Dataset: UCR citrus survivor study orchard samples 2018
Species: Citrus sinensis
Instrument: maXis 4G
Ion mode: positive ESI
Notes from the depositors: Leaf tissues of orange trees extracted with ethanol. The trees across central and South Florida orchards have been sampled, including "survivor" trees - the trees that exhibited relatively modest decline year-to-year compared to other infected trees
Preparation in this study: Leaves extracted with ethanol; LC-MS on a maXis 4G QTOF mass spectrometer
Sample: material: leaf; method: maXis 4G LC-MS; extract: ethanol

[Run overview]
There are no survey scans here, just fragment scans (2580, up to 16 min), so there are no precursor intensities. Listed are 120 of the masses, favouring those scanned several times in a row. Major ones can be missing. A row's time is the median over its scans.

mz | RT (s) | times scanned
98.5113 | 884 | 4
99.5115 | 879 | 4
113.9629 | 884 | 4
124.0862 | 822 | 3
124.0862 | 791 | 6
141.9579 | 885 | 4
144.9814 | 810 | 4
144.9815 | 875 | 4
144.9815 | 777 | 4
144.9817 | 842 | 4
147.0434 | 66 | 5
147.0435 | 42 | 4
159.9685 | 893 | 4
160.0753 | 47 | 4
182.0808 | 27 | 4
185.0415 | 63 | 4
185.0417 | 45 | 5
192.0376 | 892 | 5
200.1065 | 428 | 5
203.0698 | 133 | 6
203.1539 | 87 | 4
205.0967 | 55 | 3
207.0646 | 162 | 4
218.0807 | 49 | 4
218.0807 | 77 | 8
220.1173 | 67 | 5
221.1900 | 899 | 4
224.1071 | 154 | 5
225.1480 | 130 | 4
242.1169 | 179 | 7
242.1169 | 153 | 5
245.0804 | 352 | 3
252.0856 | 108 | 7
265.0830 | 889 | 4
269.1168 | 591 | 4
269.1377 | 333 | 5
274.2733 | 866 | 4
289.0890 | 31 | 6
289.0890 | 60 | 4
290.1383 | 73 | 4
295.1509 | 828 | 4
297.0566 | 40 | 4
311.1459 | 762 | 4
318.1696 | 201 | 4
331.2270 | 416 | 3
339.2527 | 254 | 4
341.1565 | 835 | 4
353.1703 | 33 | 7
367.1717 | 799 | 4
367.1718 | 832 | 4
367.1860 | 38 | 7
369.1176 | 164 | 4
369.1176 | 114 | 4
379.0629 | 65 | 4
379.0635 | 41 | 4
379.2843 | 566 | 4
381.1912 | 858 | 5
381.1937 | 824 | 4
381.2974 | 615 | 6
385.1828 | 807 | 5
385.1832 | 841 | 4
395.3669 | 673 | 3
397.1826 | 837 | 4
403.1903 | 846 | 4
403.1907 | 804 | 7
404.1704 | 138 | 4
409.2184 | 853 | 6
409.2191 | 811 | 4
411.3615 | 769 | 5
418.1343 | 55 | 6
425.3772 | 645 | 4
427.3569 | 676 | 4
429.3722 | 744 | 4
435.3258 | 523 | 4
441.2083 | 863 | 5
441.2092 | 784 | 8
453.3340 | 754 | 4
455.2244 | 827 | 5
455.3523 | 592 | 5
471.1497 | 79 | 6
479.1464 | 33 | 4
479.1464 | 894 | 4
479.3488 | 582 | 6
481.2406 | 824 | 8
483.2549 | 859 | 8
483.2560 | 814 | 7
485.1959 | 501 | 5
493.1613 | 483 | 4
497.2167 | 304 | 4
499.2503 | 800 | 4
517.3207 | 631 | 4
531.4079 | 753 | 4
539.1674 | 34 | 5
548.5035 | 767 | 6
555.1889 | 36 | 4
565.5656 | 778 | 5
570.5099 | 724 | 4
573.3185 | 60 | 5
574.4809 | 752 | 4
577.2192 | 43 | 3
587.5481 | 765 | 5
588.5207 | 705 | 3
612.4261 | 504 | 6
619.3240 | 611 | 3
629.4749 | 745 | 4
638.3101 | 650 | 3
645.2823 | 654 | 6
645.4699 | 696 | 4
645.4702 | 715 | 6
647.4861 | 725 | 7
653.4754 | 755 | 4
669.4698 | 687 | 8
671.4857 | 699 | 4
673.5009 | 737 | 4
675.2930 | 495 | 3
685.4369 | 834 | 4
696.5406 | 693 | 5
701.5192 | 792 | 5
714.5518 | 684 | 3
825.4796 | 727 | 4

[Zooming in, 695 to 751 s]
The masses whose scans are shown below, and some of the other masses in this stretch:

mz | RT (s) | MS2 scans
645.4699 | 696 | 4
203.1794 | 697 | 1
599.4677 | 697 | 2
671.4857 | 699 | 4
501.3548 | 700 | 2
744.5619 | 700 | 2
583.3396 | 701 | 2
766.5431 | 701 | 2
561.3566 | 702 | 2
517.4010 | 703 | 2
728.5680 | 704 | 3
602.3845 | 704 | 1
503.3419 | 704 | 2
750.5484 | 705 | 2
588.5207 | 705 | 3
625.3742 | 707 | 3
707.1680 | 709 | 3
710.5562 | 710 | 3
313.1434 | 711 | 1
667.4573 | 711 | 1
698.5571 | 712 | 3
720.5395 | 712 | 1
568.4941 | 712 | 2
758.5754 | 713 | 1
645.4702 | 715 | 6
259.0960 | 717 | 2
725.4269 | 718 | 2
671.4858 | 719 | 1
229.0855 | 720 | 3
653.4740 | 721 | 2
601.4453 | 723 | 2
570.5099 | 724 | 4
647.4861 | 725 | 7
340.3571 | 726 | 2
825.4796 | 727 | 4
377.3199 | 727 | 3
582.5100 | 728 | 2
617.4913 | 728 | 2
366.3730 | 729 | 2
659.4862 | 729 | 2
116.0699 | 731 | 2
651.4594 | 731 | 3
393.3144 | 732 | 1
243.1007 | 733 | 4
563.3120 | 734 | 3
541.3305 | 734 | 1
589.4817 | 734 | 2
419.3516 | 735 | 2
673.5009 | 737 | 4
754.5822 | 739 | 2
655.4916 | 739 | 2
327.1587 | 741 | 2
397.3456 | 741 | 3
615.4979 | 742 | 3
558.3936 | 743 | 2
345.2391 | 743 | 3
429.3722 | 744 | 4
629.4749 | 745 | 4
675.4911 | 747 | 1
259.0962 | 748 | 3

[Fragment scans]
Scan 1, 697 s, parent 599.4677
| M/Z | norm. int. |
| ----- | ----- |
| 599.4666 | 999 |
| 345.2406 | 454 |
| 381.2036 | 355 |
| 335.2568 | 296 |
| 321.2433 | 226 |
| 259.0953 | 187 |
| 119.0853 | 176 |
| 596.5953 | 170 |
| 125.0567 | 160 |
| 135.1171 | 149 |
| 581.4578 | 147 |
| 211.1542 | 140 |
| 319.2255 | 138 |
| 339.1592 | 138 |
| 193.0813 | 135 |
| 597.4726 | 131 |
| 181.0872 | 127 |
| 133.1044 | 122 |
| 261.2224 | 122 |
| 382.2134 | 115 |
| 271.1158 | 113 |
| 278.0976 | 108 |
Ion formula C38H63O5+; adduct and structure open. This scan alone may not settle the call.

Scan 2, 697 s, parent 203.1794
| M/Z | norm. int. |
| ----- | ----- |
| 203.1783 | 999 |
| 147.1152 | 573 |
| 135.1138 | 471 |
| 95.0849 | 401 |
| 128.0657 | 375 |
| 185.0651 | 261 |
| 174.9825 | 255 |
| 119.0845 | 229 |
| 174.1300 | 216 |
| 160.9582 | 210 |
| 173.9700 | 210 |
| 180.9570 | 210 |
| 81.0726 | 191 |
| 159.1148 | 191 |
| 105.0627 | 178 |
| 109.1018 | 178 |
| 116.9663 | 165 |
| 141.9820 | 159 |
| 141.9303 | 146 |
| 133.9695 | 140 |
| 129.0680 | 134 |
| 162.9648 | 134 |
Ion formula C15H23+; adduct and structure open. Some main peaks are unassigned, so the spectrum may be mixed.

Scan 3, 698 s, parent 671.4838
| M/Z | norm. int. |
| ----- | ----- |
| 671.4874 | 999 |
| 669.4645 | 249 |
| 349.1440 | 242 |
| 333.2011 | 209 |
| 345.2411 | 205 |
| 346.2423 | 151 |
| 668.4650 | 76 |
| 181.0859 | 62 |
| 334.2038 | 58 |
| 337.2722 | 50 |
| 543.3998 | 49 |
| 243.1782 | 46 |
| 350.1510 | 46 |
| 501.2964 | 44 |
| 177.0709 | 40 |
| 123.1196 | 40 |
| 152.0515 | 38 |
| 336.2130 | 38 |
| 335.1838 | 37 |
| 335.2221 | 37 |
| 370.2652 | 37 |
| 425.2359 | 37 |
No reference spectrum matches. No confident formula.

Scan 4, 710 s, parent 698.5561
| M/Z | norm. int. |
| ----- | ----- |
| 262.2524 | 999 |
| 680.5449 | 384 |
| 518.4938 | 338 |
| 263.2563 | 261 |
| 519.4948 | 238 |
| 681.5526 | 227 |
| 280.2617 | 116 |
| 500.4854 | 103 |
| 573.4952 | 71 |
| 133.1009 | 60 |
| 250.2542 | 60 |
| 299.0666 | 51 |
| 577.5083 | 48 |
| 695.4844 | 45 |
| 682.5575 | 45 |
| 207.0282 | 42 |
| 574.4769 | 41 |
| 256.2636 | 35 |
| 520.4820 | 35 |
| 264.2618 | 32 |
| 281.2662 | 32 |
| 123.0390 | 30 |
C40H76NO8+; most likely C40H75NO8 as [M+H]+. No structure assigned. Confidence 0.96.
Assigned peaks:
133.1009: C10H13+
207.0282: C10H7O5+
262.2524: C18H32N+
280.2617: C18H34NO+
680.5449: C40H74NO7+ loss of H2O
681.5526: C40H75NO7+•

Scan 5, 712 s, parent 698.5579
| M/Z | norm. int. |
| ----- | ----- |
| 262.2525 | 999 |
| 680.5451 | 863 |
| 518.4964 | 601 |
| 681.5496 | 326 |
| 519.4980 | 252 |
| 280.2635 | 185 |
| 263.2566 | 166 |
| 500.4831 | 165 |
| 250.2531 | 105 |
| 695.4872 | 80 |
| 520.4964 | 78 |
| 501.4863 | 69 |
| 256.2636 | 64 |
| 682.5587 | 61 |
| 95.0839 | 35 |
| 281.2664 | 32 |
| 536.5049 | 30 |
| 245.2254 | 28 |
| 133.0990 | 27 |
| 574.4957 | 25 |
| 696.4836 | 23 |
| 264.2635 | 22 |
C40H76NO8+; most likely C40H75NO8 as [M+H]+. No structure assigned. Confidence 0.96.
Assigned peaks:
262.2525: C18H32N+
680.5451: C40H74NO7+ loss of H2O

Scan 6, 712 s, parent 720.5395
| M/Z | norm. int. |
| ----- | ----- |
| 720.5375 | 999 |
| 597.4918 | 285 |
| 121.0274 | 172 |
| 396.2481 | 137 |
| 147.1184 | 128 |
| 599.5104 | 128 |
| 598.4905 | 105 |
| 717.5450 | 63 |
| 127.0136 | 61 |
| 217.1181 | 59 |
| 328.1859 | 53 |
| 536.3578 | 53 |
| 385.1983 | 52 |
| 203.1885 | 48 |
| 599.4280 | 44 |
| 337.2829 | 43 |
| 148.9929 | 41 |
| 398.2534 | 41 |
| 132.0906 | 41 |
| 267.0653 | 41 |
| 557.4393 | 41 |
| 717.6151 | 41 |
Appears at about the same time as scan 4, and together they fit one molecule, C40H75NO8, as [M+H]+ there and [M+Na]+ here. Tentatively the lipid HexCer 34:2;O2 (C40H75NO8, [M+Na]+). This ion alone may not settle the call. Confidence 0.69.
Assigned peaks:
121.0274: C7H5O2+
217.1181: C12H18NaO2+
557.4393: C32H61O7+ loss of C8H14NNaO
720.5375: precursor

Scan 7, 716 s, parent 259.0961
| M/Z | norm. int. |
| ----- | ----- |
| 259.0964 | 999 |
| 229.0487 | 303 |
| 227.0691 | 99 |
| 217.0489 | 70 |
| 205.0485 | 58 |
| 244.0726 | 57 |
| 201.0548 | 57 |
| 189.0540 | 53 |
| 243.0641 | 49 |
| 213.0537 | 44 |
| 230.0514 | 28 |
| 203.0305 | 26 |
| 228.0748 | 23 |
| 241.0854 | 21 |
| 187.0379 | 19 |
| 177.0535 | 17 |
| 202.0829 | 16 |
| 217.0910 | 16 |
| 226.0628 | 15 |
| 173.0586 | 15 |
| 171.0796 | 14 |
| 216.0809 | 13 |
C15H15O4+; most likely C15H14O4 as [M+H]+. No structure assigned. Confidence 0.91.
Assigned peaks:
171.0796: C12H11O+ loss of C3H4O3
173.0586: C11H9O2+ loss of C4H6O2
177.0535: C10H9O3+ loss of C5H6O
187.0379: C11H7O3+ loss of C4H8O
189.0540: C11H9O3+ loss of C4H6O
205.0485: C11H9O4+ loss of C4H6
213.0537: C13H9O3+ loss of C2H6O
217.0489: C12H9O4+ loss of C3H6
227.0691: C14H11O3+ loss of CH4O
229.0487: C13H9O4+ loss of C2H6
241.0854: C15H13O3+ loss of H2O
243.0641: C14H11O4+ loss of CH4
244.0726: C14H12O4+•
259.0964: precursor
Possible structures for C15H14O4 [M+H]+ (probability):
Xanthoxyletin, COc1c2c(cc3oc(=O)ccc13)OC(C)(C)C=C2, p=24%
5-Methoxyseselin, COc1cc2c(c3oc(=O)ccc13)C=CC(C)(C)O2, p=7%
none of these, p=69%

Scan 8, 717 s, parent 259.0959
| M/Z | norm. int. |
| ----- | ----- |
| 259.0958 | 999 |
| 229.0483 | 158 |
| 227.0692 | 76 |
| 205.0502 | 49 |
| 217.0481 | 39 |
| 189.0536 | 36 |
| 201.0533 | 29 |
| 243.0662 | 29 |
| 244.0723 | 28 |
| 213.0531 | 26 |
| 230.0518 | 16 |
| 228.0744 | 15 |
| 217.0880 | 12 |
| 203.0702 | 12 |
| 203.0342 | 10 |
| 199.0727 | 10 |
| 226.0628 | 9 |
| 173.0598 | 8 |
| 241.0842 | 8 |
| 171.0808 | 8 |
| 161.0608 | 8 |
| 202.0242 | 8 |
C15H15O4+; most likely C15H14O4 as [M+H]+. No structure assigned. Confidence 0.91.
Assigned peaks:
189.0536: C11H9O3+ loss of C4H6O
201.0533: C12H9O3+ loss of C3H6O
213.0531: C13H9O3+ loss of C2H6O
217.0481: C12H9O4+ loss of C3H6
227.0692: C14H11O3+ loss of CH4O
229.0483: C13H9O4+ loss of C2H6
241.0842: C15H13O3+ loss of H2O
244.0723: C14H12O4+•
259.0958: precursor
Possible structures for C15H14O4 [M+H]+ (probability):
Xanthoxyletin, COc1c2c(cc3oc(=O)ccc13)OC(C)(C)C=C2, p=24%
5-Methoxyseselin, COc1cc2c(c3oc(=O)ccc13)C=CC(C)(C)O2, p=7%
none of these, p=69%

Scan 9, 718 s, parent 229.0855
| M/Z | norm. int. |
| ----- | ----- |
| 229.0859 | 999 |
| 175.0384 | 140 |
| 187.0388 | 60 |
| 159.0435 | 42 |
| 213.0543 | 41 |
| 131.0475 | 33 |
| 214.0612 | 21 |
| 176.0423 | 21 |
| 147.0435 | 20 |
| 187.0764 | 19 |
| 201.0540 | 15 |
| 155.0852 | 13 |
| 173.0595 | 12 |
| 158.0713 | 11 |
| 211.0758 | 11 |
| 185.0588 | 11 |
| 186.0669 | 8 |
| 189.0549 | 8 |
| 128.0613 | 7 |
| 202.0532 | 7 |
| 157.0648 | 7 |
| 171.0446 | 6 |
Ion formula C14H13O3+; adduct and structure open. Confidence 1.00. Class: Coumarins and derivatives.
Assigned peaks:
131.0475: C9H7O+ loss of C5H6O2
147.0435: C9H7O2+ loss of C5H6O
155.0852: C12H11+ loss of C2H2O3
157.0648: C11H9O+ loss of C3H4O2
159.0435: C10H7O2+ loss of C4H6O
173.0595: C11H9O2+ loss of C3H4O
175.0384: C10H7O3+ loss of C4H6
185.0588: C12H9O2+ loss of C2H4O
187.0388: C11H7O3+ loss of C3H6
201.0540: C12H9O3+ loss of C2H4
213.0543: C13H9O3+ loss of CH4
214.0612: C13H10O3+•
229.0859: precursor

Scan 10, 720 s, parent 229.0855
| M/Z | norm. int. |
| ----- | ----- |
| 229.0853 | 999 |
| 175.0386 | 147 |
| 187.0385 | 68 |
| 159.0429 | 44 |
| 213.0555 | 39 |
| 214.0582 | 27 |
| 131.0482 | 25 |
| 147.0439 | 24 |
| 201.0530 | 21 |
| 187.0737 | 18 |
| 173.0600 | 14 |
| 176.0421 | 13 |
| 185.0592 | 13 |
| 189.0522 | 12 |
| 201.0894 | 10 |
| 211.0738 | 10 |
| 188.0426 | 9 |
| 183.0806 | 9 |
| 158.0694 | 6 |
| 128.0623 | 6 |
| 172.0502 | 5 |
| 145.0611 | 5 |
Ion formula C14H13O3+; adduct and structure open. Confidence 1.00. Class: Coumarins and derivatives.
Assigned peaks:
131.0482: C9H7O+ loss of C5H6O2
147.0439: C9H7O2+ loss of C5H6O
159.0429: C10H7O2+ loss of C4H6O
175.0386: C10H7O3+ loss of C4H6
185.0592: C12H9O2+ loss of C2H4O
187.0385: C11H7O3+ loss of C3H6
187.0737: C12H11O2+ loss of C2H2O
201.0530: C12H9O3+ loss of C2H4
201.0894: C13H13O2+ loss of CO
211.0738: C14H11O2+ loss of H2O
229.0853: precursor

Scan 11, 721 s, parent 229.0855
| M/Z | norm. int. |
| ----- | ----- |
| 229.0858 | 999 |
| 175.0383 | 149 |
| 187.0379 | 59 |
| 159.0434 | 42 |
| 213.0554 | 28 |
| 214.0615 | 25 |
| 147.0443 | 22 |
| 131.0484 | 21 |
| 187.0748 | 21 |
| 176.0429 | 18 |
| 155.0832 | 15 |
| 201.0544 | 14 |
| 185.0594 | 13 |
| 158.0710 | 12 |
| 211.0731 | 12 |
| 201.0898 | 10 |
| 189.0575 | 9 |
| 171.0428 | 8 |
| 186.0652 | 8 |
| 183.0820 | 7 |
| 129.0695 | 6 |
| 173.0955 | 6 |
C14H13O3+; most likely C14H12O3 as [M+H]+. No structure assigned. Confidence 0.98.
Assigned peaks:
129.0695: C10H9+ loss of C4H4O3
131.0484: C9H7O+ loss of C5H6O2
159.0434: C10H7O2+ loss of C4H6O
171.0428: C11H7O2+ loss of C3H6O
173.0955: C12H13O+ loss of C2O2
175.0383: C10H7O3+ loss of C4H6
185.0594: C12H9O2+ loss of C2H4O
187.0379: C11H7O3+ loss of C3H6
187.0748: C12H11O2+ loss of C2H2O
201.0544: C12H9O3+ loss of C2H4
201.0898: C13H13O2+ loss of CO
214.0615: C13H10O3+•
229.0858: precursor
Possible structures for C14H12O3 [M+H]+ (probability):
Seselin, CC1(C)C=Cc2c(ccc3ccc(=O)oc23)O1, p=19%
Xanthyletin, CC1(C)C=Cc2cc3ccc(=O)oc3cc2O1, p=11%
none of these, p=70%

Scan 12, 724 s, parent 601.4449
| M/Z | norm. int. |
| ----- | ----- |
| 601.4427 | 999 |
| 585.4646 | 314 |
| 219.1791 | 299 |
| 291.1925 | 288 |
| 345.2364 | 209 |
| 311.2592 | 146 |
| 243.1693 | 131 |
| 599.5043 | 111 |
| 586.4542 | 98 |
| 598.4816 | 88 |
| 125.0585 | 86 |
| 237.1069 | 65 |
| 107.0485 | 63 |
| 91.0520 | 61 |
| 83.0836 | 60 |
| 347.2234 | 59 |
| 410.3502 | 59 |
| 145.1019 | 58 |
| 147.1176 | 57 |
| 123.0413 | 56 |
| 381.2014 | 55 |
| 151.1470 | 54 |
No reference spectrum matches. No confident formula. Small ions: 151.1470 C11H19+, 107.0485 C7H7O+.

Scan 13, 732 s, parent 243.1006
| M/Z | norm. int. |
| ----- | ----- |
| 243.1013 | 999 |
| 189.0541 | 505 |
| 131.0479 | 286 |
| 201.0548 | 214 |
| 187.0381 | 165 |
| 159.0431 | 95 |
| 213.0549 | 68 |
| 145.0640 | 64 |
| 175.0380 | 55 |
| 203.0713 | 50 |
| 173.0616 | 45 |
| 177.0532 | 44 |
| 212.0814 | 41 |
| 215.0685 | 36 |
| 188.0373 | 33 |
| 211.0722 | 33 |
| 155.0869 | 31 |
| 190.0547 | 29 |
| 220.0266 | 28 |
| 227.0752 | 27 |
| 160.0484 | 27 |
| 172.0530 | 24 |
Ion formula C15H15O3+; adduct and structure open. Confidence 1.00.
Assigned peaks:
131.0479: C9H7O+ loss of C6H8O2
145.0640: C10H9O+ loss of C5H6O2
159.0431: C10H7O2+ loss of C5H8O
175.0380: C10H7O3+ loss of C5H8
177.0532: C10H9O3+ loss of C5H6
187.0381: C11H7O3+ loss of C4H8
189.0541: C11H9O3+ loss of C4H6
215.0685: C13H11O3+ loss of C2H4
243.1013: precursor

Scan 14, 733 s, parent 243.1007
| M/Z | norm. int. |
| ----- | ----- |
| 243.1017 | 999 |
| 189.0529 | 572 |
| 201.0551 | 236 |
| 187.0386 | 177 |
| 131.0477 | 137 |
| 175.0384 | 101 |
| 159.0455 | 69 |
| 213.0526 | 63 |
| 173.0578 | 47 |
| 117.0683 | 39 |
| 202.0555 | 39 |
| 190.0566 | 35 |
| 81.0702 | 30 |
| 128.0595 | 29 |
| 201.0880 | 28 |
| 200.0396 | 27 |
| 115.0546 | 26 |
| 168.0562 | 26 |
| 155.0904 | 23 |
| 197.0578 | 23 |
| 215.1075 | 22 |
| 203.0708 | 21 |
Ion formula C15H15O3+; adduct and structure open. Confidence 1.00.
Assigned peaks:
81.0702: C6H9+ loss of C9H6O3
115.0546: C9H7+ loss of C6H8O3
117.0683: C9H9+ loss of C6H6O3
131.0477: C9H7O+ loss of C6H8O2
175.0384: C10H7O3+ loss of C5H8
187.0386: C11H7O3+ loss of C4H8
189.0529: C11H9O3+ loss of C4H6
197.0578: C13H9O2+ loss of C2H6O
213.0526: C13H9O3+ loss of C2H6
243.1017: precursor

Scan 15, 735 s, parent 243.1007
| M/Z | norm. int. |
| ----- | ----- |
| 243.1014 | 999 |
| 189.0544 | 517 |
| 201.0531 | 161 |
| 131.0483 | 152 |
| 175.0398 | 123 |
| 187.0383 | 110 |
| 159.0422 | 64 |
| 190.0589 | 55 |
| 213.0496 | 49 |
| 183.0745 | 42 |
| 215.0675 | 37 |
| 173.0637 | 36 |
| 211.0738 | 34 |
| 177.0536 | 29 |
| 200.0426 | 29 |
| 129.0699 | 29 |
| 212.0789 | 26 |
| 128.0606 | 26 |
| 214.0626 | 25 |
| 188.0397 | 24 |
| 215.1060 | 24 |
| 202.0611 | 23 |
Ion formula C15H15O3+; adduct and structure open. Confidence 1.00.
Assigned peaks:
129.0699: C10H9+ loss of C5H6O3
131.0483: C9H7O+ loss of C6H8O2
177.0536: C10H9O3+ loss of C5H6
187.0383: C11H7O3+ loss of C4H8
189.0544: C11H9O3+ loss of C4H6
201.0531: C12H9O3+ loss of C3H6
211.0738: C14H11O2+ loss of CH4O
215.1060: C14H15O2+ loss of CO
243.1014: precursor

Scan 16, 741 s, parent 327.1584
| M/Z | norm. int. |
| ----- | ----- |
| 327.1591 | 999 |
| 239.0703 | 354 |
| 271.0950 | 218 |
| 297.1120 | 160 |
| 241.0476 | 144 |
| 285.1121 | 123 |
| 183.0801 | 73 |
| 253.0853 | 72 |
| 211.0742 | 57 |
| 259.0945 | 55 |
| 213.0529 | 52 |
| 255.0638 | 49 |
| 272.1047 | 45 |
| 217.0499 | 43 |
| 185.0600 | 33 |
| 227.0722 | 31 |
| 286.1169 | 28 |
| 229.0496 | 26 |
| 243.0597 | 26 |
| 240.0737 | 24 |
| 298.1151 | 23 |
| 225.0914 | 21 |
C20H23O4+; most likely C20H22O4 as [M+H]+. No structure assigned. Confidence 0.98.
Assigned peaks:
183.0801: C13H11O+ loss of C7H12O3
211.0742: C14H11O2+ loss of C6H12O2
213.0529: C13H9O3+ loss of C7H14O
241.0476: C14H9O4+ loss of C6H14
253.0853: C16H13O3+ loss of C4H10O
255.0638: C15H11O4+ loss of C5H12
259.0945: C15H15O4+ loss of C5H8
271.0950: C16H15O4+ loss of C4H8
297.1120: C18H17O4+ loss of C2H6
327.1591: precursor
Possible structures for C20H22O4 [M+H]+ (probability):
Dentatin, C=CC(C)(C)c1c2c(c(OC)c3ccc(=O)oc13)C=CC(C)(C)O2, p=29%
C=CC(C)(C)c1c(OC)c2c(c3ccc(=O)oc13)OC(C)(C)C=C2, p=17%
none of these, p=54%

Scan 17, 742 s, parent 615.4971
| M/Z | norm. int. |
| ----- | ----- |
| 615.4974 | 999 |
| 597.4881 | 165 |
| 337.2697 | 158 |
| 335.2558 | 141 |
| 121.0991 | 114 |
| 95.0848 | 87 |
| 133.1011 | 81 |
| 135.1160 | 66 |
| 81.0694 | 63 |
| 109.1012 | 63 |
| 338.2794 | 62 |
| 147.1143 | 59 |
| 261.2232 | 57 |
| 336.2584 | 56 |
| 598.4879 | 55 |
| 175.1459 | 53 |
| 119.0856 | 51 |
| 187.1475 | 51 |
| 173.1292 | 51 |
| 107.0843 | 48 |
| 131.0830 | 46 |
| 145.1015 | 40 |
Ion formula C39H67O5+; adduct and structure open.

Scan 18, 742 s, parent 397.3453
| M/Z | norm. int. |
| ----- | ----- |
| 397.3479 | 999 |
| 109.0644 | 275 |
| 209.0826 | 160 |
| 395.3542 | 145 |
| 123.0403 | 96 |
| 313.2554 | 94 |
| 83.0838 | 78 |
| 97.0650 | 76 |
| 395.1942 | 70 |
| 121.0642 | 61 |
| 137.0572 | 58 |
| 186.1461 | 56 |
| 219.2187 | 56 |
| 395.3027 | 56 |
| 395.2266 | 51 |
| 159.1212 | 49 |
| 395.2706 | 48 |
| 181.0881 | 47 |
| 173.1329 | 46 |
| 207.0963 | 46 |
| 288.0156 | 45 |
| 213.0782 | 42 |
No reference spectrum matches. No confident formula. Small ions: 121.0642 C8H9O+, 109.0644 C7H9O+, 97.0650 C6H9O+.

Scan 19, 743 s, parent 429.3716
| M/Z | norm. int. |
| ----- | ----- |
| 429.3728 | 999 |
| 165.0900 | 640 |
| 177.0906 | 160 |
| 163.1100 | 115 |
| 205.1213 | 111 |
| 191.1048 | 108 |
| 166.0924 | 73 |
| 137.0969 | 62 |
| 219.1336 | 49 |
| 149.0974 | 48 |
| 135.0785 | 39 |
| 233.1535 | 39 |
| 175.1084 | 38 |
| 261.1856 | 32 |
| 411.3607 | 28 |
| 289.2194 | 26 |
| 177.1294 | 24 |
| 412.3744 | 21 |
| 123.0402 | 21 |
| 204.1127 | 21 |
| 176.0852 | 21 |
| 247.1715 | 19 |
Ion formula C29H49O2+; adduct and structure open. Confidence 0.97. Class: Prenol lipids. This scan alone may not settle the call.
Assigned peaks:
163.1100: C11H15O+
165.0900: C10H13O2+
177.0906: C11H13O2+
191.1048: C12H15O2+
205.1213: C13H17O2+
233.1535: C15H21O2+ loss of C14H28
411.3607: C29H47O+ loss of H2O
429.3728: precursor
Possible structures for C29H48O2 [M+H]+ (probability):
Cc1c(C)c2c(c(C)c1O)C=CC(C)(CCCC(C)CCCC(C)CCCC(C)C)O2, p=24%
C=C(C)C(CCC(C)CCCC(C)C)CCC1(C)CCc2c(C)c(O)c(C)c(C)c2O1, p=4%
none of these, p=72%

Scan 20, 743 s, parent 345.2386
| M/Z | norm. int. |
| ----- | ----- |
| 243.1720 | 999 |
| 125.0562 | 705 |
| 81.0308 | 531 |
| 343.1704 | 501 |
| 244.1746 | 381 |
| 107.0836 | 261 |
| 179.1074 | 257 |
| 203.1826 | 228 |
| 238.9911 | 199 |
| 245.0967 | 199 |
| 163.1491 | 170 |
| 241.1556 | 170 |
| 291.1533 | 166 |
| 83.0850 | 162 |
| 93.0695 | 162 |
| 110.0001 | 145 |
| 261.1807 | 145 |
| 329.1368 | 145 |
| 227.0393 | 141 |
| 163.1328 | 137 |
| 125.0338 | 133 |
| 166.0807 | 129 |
Best ion formula, uncertain: C20H34NaO3+.

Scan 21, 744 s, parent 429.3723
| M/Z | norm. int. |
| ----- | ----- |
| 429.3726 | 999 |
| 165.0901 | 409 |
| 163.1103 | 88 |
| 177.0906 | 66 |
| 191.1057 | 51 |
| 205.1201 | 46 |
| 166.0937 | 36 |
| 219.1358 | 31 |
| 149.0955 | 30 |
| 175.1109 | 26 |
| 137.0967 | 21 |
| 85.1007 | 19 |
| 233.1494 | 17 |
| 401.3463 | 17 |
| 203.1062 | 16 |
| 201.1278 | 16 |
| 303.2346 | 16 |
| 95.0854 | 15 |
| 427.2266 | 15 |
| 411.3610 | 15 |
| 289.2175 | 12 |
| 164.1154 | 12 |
Ion formula C29H49O2+; adduct and structure open. Confidence 0.96.
Assigned peaks:
85.1007: C6H13+
149.0955: C10H13O+
163.1103: C11H15O+
165.0901: C10H13O2+
175.1109: C12H15O+
177.0906: C11H13O2+
191.1057: C12H15O2+
203.1062: C13H15O2+
219.1358: C14H19O2+
429.3726: precursor

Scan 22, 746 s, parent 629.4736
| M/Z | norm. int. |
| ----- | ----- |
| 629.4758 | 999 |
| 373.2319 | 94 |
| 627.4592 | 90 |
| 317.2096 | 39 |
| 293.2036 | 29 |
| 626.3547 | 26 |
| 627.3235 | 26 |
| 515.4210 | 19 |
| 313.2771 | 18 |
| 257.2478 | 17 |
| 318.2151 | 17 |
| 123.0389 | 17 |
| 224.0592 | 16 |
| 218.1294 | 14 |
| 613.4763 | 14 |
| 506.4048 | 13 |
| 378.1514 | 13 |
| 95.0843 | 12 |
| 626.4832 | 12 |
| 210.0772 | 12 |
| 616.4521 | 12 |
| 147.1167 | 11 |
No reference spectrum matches. No confident formula. Small ions: 147.1167 C11H15+, 95.0843 C7H11+.

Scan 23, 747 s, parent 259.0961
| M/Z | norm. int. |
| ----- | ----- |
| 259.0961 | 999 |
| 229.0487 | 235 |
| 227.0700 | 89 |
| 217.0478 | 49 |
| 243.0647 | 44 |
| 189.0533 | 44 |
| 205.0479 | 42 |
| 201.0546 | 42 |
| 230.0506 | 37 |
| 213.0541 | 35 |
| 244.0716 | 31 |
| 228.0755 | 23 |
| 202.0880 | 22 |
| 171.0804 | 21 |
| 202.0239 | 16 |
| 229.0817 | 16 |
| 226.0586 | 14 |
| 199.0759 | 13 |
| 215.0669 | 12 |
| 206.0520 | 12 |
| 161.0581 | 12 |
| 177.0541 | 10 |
Ion formula C15H15O4+; adduct and structure open. Confidence 1.00. Class: Coumarins and derivatives.
Assigned peaks:
161.0581: C10H9O2+ loss of C5H6O2
171.0804: C12H11O+ loss of C3H4O3
177.0541: C10H9O3+ loss of C5H6O
189.0533: C11H9O3+ loss of C4H6O
205.0479: C11H9O4+ loss of C4H6
213.0541: C13H9O3+ loss of C2H6O
217.0478: C12H9O4+ loss of C3H6
227.0700: C14H11O3+ loss of CH4O
229.0487: C13H9O4+ loss of C2H6
243.0647: C14H11O4+ loss of CH4
244.0716: C14H12O4+•
259.0961: precursor

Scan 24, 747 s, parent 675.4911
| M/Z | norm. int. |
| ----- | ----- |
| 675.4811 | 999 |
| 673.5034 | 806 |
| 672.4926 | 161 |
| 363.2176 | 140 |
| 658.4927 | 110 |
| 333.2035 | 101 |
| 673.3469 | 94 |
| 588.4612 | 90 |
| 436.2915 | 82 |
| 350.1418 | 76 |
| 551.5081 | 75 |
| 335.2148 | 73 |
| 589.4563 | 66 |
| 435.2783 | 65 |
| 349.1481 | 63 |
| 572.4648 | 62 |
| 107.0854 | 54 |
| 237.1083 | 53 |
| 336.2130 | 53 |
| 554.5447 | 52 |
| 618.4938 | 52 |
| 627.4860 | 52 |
Best ion formula, uncertain: C37H68N2NaO7+. This ion alone may not settle the call.

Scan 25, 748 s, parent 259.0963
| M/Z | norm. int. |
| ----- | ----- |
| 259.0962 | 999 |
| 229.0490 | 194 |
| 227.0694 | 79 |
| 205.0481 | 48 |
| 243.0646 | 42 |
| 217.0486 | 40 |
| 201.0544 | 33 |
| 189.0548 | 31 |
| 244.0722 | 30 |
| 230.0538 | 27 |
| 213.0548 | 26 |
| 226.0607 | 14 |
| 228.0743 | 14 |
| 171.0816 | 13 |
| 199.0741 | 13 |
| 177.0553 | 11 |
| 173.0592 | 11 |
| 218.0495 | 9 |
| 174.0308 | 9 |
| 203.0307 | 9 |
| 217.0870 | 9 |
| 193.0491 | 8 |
Ion formula C15H15O4+; adduct and structure open. Confidence 1.00. Class: Coumarins and derivatives.
Assigned peaks:
173.0592: C11H9O2+ loss of C4H6O2
193.0491: C10H9O4+ loss of C5H6
199.0741: C13H11O2+ loss of C2H4O2
201.0544: C12H9O3+ loss of C3H6O
205.0481: C11H9O4+ loss of C4H6
217.0486: C12H9O4+ loss of C3H6
227.0694: C14H11O3+ loss of CH4O
229.0490: C13H9O4+ loss of C2H6
243.0646: C14H11O4+ loss of CH4
244.0722: C14H12O4+•
259.0962: precursor

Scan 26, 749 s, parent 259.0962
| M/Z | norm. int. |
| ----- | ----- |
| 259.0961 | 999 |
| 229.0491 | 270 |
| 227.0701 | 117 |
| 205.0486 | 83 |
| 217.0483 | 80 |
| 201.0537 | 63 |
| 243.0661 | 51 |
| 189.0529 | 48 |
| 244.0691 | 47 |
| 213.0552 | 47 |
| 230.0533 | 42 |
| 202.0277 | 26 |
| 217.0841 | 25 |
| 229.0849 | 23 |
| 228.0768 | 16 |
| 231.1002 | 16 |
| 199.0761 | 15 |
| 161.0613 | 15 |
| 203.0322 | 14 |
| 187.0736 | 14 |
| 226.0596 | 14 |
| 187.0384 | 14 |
Ion formula C15H15O4+; adduct and structure open. Confidence 1.00. Class: Coumarins and derivatives.
Assigned peaks:
187.0384: C11H7O3+ loss of C4H8O
187.0736: C12H11O2+ loss of C3H4O2
189.0529: C11H9O3+ loss of C4H6O
201.0537: C12H9O3+ loss of C3H6O
203.0322: C11H7O4+ loss of C4H8
205.0486: C11H9O4+ loss of C4H6
217.0483: C12H9O4+ loss of C3H6
217.0841: C13H13O3+ loss of C2H2O
227.0701: C14H11O3+ loss of CH4O
229.0491: C13H9O4+ loss of C2H6
229.0849: C14H13O3+ loss of CH2O
231.1002: C14H15O3+ loss of CO
259.0961: precursor

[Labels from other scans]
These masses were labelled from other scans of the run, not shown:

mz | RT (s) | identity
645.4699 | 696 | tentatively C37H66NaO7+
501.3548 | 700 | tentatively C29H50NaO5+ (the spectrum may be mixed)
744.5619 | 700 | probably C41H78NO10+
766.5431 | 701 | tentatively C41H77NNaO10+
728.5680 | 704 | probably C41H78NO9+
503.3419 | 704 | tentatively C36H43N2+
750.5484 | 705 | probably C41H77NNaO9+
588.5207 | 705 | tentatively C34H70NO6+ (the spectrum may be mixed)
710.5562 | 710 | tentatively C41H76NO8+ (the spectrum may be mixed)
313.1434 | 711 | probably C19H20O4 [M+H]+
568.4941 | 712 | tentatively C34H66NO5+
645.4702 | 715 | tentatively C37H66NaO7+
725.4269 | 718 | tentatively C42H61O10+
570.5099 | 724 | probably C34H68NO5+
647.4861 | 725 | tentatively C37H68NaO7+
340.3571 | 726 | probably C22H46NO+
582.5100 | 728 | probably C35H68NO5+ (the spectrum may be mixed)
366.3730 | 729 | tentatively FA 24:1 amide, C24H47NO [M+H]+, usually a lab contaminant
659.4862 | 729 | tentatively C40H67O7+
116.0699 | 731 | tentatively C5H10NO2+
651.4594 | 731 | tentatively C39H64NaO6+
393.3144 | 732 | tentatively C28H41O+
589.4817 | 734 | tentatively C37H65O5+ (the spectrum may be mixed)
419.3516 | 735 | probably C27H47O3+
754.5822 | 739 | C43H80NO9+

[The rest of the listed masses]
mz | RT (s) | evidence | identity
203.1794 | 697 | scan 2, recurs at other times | probably C15H23+ (the spectrum may be mixed) (perhaps background, or a peak's tail)
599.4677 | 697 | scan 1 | probably C38H63O5+
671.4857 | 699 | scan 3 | unknown
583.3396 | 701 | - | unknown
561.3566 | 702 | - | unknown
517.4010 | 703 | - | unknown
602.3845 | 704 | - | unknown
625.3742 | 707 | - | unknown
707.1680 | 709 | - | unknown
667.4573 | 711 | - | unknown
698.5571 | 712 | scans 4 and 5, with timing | probably [M+H]+ of the molecule that gives 720.5395 (tentatively HexCer 34:2;O2)
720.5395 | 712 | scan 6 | tentatively HexCer 34:2;O2, C40H75NO8 [M+Na]+
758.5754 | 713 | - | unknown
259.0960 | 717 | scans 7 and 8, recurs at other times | probably C15H14O4 [M+H]+ (perhaps background, or a peak's tail)
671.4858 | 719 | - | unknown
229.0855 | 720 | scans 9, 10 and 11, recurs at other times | probably C14H12O3 [M+H]+ (perhaps background, or a peak's tail)
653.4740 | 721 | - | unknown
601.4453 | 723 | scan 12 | unknown
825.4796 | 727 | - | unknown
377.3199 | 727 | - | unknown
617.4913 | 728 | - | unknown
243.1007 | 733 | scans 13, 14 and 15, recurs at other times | C15H15O3+ (perhaps background, or a peak's tail)
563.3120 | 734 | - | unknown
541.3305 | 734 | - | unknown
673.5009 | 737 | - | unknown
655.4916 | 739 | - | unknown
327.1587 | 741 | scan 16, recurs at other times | probably C20H22O4 [M+H]+ (perhaps background, or a peak's tail)
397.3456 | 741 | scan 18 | unknown
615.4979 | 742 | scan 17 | probably C39H67O5+
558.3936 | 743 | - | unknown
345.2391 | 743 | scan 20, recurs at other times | tentatively C20H34NaO3+ (perhaps background, or a peak's tail)
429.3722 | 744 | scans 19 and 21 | probably C29H49O2+
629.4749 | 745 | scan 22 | unknown
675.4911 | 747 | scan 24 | tentatively C37H68N2NaO7+
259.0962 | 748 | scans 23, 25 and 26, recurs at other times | C15H15O4+ (perhaps background, or a peak's tail)

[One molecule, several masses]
- At 712 s, 2 masses probably come from one molecule, tentatively HexCer 34:2;O2 (C40H75NO8): 720.5395 [M+Na]+ and 698.5571 [M+H]+.